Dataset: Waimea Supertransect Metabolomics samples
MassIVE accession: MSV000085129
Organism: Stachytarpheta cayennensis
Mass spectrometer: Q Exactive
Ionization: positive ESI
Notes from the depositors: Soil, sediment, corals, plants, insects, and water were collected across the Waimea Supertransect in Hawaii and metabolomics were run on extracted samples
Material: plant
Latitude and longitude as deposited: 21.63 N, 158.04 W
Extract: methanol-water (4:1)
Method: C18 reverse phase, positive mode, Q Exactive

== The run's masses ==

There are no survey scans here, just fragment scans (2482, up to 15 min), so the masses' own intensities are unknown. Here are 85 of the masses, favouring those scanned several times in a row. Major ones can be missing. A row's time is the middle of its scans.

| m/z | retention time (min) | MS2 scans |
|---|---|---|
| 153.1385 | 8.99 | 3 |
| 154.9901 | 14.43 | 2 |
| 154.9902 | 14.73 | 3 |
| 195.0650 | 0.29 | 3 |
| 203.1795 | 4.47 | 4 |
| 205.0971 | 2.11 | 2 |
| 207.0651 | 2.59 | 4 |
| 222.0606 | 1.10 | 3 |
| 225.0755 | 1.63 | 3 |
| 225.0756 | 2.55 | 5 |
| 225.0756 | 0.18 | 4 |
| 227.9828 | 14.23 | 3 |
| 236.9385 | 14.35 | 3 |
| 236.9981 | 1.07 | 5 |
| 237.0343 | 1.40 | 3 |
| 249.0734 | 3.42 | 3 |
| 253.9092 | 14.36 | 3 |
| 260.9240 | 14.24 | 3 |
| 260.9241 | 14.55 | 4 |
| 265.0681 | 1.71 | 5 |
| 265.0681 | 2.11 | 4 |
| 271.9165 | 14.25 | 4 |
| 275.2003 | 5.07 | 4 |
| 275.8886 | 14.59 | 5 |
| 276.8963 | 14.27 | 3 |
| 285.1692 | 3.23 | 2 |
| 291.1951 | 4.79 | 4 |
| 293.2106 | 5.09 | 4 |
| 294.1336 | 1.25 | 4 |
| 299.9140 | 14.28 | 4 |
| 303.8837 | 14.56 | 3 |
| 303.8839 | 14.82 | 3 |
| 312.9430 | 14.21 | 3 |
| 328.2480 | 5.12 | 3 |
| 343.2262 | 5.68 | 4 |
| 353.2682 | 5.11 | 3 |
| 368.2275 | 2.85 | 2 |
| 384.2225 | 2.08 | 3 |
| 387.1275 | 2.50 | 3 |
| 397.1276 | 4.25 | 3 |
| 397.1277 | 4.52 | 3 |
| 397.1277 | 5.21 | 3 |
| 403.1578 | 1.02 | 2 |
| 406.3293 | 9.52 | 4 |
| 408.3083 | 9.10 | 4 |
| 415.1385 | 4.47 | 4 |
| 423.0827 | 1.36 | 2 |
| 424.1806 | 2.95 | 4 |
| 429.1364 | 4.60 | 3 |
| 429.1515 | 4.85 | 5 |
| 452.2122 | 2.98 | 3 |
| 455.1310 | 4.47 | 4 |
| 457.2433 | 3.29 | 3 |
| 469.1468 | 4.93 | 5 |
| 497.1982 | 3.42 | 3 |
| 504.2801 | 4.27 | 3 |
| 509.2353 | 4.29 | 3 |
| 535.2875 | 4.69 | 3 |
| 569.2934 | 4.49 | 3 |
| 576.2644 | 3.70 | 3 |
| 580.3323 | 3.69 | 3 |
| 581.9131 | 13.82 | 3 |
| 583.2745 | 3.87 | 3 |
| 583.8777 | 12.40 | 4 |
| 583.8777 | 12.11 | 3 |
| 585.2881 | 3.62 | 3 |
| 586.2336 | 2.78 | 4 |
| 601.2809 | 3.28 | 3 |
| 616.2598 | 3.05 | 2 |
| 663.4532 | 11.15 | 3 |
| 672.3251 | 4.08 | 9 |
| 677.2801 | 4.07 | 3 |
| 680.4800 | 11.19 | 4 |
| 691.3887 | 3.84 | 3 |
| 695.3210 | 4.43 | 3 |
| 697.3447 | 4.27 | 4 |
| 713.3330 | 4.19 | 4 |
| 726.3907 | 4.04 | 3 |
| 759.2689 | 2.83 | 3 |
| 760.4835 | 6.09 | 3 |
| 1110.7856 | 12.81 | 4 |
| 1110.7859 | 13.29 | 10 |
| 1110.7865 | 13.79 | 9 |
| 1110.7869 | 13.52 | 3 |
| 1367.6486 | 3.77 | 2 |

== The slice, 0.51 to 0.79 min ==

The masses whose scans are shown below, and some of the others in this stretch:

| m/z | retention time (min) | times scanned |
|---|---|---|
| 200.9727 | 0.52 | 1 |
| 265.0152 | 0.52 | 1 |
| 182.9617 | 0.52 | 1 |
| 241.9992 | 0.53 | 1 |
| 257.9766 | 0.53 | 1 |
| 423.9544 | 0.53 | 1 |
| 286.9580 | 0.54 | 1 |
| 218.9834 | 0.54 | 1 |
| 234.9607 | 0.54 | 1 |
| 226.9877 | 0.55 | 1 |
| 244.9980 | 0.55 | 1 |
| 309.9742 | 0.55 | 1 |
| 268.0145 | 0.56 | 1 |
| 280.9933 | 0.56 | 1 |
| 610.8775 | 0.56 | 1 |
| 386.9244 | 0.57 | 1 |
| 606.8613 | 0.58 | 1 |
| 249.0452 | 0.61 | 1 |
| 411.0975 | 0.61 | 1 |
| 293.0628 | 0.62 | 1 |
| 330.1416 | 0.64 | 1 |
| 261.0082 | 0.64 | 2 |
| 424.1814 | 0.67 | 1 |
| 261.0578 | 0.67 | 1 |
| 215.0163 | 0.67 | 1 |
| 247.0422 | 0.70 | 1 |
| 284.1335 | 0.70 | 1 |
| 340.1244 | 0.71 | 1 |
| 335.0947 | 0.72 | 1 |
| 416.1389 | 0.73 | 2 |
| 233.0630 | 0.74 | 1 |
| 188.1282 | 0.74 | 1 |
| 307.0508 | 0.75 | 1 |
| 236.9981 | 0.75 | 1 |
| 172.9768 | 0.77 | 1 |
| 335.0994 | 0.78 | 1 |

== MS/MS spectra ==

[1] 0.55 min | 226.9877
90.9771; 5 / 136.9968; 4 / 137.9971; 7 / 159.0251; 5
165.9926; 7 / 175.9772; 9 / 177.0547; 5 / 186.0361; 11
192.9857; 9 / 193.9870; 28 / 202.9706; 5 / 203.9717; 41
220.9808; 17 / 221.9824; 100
Probably not a sample metabolite as such: iron adduct ion, FeC7H9NO4+. Estimated probability 0.72.

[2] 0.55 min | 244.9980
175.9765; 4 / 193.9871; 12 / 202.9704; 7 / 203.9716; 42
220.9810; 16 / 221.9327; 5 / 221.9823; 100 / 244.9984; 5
Reads as inorganic or metal-containing ion. Estimated probability 0.80.

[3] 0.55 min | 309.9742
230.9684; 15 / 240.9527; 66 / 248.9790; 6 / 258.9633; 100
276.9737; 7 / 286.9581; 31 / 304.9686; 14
Reads as inorganic or metal-containing ion. Estimated probability 0.80.

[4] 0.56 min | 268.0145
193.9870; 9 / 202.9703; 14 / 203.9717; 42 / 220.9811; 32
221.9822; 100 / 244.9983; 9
Reads as inorganic or metal-containing ion. Estimated probability 0.80.

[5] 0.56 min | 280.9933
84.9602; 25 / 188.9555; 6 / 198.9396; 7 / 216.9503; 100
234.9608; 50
Reads as inorganic or metal-containing ion. Estimated probability 0.80.

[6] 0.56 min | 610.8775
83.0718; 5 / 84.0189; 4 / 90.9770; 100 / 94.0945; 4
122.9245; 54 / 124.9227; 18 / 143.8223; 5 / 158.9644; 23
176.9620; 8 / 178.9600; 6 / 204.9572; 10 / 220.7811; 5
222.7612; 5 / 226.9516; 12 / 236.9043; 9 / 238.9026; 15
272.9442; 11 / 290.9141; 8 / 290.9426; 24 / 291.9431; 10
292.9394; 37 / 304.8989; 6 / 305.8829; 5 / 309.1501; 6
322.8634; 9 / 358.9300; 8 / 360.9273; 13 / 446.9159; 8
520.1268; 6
Reads as inorganic or metal-containing ion. Estimated probability 0.65.

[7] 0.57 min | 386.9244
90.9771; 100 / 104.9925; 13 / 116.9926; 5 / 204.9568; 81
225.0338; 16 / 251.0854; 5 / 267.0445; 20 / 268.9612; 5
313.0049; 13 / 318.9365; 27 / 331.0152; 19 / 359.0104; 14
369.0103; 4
Reads as inorganic or metal-containing ion. Estimated probability 0.80.

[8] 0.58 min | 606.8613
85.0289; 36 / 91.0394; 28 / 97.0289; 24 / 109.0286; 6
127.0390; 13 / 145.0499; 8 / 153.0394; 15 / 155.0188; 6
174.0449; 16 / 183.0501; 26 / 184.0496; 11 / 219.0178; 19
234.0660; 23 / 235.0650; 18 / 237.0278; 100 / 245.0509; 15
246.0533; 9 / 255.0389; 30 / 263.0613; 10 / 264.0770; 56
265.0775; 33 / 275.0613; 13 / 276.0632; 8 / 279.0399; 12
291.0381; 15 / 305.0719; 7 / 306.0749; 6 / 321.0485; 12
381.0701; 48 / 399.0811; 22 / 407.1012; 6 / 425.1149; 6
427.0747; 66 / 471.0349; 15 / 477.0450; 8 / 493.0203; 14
Reads as inorganic or metal-containing ion. This scan alone may not settle the call. Estimated probability 0.72.

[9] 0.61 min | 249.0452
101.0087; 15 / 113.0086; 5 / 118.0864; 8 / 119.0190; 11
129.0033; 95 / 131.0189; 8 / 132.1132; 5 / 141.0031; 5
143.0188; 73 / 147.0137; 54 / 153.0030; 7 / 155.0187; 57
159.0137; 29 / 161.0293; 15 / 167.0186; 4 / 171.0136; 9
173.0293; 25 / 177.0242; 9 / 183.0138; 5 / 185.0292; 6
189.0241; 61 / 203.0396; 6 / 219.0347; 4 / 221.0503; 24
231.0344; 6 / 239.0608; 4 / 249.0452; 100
Neutral losses: CO to 221.0503, C2H4O2 to 189.0241. Formula: undetermined. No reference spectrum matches.

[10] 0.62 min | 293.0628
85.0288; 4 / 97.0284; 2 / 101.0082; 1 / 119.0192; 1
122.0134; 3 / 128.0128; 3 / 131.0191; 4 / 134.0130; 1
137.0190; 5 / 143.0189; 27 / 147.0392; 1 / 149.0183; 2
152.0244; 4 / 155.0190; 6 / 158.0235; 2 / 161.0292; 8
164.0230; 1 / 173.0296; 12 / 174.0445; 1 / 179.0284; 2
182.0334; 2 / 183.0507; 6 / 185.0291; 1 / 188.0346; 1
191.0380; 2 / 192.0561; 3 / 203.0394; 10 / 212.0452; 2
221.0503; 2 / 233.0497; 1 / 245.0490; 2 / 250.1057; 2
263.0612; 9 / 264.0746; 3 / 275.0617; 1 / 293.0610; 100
By mass alone: 97.0284 C5H5O2+, 85.0288 C4H5O2+. Candidate ion formulas, none certain: C7H18O10P+, score 0.39. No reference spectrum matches.

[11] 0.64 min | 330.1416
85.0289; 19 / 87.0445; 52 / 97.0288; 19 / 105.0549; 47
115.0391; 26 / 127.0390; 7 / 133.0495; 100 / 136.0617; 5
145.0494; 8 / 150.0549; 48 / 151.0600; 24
By mass alone: 136.0617 C5H6N5+, 133.0495 C5H9O4+, 127.0390 C6H7O3+, 115.0391 C5H7O3+, 105.0549 C4H9O3+, 97.0288 C5H5O2+, 87.0445 C4H7O2+, 85.0289 C4H5O2+. Formula: undetermined. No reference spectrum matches.

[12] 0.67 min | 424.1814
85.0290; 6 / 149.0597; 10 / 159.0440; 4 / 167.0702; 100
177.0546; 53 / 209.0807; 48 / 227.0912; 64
C17H30NO11+; most likely C17H26O11 as [M+NH4]+. No structure assigned. Estimated probability 1.00.
Peaks:
- 227.0912 C11H15O5+
- 209.0807 C11H13O4+
- 177.0546 C10H9O3+
- 167.0702 C9H11O3+
- 159.0440 C10H7O2+
- 149.0597 C9H9O2+
- 85.0290 C4H5O2+
Structure candidates for C17H26O11 [M+NH4]+, most likely first:
- COc1cc(C(O)C(O)CO)cc(OC)c1OC1OC(CO)C(O)C(O)C1O: 15%
- COc1cc(C(O)C(CO)OC2OC(CO)C(O)C(O)C2O)cc(OC)c1O: 13%
- COc1cc(C(OC2OC(CO)C(O)C(O)C2O)C(O)CO)cc(OC)c1O: 12%
- COc1cc(C(O)C(O)COC2OC(CO)C(O)C(O)C2O)cc(OC)c1O: 3%
- something else: 57%

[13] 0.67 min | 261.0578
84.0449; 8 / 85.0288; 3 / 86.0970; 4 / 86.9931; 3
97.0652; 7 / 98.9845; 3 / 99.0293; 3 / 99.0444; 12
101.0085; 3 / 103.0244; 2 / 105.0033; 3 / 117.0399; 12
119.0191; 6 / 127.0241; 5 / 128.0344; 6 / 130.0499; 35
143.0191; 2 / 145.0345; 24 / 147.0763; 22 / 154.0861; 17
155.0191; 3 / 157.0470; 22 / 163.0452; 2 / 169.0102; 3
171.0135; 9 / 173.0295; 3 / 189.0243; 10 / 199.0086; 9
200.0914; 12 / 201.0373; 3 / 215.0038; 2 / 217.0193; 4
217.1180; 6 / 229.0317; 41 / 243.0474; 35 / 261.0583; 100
The ion is C8H14NaO8+. This scan alone may not settle the call.

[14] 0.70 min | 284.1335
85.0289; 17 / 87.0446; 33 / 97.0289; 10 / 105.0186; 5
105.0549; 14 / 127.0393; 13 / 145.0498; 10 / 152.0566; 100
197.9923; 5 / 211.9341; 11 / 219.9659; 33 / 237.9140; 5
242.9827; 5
The ion is C10H22NO8+. This scan alone may not settle the call.

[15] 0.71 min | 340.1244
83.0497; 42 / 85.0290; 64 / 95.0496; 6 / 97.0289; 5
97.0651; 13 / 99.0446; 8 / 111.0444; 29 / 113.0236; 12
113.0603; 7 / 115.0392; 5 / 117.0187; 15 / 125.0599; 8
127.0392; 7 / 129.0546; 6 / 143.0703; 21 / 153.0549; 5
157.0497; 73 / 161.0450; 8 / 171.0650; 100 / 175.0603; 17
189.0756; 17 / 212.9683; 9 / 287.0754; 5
C12H22NO10+; most likely C12H18O10 as [M+NH4]+. No structure assigned. Estimated probability 0.75.
Peaks:
- 287.0754 C12H15O8+ (loss of 2 H2O + NH3)
- 189.0756 C8H13O5+
- 175.0603 C7H11O5+
- 171.0650 C8H11O4+
- 161.0450 C6H9O5+
- 157.0497 C7H9O4+
- 153.0549 C8H9O3+
- 143.0703 C7H11O3+
- 129.0546 C6H9O3+
- 127.0392 C6H7O3+
- 125.0599 C7H9O2+
- 117.0187 C4H5O4+
- 115.0392 C5H7O3+
- 113.0603 C6H9O2+
- 113.0236 C5H5O3+
- 111.0444 C6H7O2+
- 99.0446 C5H7O2+
- 97.0651 C6H9O+
- 97.0289 C5H5O2+
- 95.0496 C6H7O+
- 85.0290 C4H5O2+
- 83.0497 C5H7O+
Structure candidates for C12H18O10 [M+NH4]+, most likely first:
- Lepidimoic acid, CC1OC(O)C(OC2OC(C(=O)O)=CC(O)C2O)C(O)C1O: 17%
- CC(O)C(O)C(O)C(C=O)OC1OC(C(=O)O)=CC(O)C1O: 3%
- something else: 80%

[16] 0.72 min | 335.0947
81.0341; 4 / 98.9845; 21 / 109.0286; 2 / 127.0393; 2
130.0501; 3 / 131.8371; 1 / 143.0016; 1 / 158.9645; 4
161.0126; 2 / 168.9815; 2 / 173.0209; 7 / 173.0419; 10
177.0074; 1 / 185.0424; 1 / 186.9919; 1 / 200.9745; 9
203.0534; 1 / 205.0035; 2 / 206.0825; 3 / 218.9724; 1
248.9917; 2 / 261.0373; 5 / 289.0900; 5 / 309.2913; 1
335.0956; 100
C11H20NaO10+; most likely C11H20O10 as [M+Na]+. No structure assigned. Another ion of the same compound would help confirm this. Estimated probability 0.73.
Peaks:
- 335.0956 precursor
- 289.0900 C10H18NaO8+ (loss of CH2O2)
- 203.0534 C6H12NaO6+
- 185.0424 C6H10NaO5+
- 173.0419 C5H10NaO5+
- 127.0393 C6H7O3+
- 109.0286 C6H5O2+
- 81.0341 C5H5O+

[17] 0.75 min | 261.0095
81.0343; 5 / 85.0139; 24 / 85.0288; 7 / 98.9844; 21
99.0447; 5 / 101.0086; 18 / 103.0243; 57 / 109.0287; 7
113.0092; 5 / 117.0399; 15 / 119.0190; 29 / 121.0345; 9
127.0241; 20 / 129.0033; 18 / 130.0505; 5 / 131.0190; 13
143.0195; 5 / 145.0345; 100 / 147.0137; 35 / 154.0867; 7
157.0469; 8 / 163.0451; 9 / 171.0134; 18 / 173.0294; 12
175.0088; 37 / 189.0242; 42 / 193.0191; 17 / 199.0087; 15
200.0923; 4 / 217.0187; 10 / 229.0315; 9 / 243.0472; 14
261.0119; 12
Ion formula probably C6H13O7S2+. Another ion of the same compound would help confirm this.

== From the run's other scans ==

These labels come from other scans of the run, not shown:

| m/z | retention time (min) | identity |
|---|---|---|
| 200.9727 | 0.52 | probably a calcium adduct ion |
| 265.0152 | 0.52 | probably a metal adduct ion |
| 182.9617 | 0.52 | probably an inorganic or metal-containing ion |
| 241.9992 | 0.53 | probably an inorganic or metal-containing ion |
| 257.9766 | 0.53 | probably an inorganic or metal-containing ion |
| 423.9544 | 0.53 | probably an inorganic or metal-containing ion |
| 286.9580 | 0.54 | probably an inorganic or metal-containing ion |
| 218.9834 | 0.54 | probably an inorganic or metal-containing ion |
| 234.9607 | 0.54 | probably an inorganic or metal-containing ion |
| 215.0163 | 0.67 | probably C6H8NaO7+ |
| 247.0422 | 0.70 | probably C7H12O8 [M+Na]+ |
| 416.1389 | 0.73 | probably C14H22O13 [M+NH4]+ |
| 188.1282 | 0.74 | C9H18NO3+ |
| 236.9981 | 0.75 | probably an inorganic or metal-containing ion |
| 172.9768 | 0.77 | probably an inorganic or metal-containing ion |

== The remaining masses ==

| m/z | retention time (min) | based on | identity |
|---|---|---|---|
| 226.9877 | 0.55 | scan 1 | probably an iron adduct ion |
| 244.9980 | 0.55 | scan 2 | probably an inorganic or metal-containing ion |
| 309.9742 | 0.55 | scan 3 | probably an inorganic or metal-containing ion |
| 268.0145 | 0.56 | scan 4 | probably an inorganic or metal-containing ion |
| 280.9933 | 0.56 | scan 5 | probably an inorganic or metal-containing ion |
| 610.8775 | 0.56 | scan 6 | probably an inorganic or metal-containing ion |
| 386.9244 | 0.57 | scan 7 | probably an inorganic or metal-containing ion |
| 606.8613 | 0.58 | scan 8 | probably an inorganic or metal-containing ion |
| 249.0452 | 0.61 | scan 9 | unknown |
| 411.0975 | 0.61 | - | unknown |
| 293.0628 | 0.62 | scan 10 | unknown |
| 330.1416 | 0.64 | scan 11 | unknown |
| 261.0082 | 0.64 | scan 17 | tentatively C6H13O7S2+ |
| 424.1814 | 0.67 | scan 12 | probably C17H26O11 [M+NH4]+ |
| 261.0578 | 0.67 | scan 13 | probably C8H14NaO8+ |
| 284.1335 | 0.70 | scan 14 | probably C10H22NO8+ |
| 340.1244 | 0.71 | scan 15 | probably C12H18O10 [M+NH4]+ |
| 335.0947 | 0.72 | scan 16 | probably C11H20O10 [M+Na]+ |
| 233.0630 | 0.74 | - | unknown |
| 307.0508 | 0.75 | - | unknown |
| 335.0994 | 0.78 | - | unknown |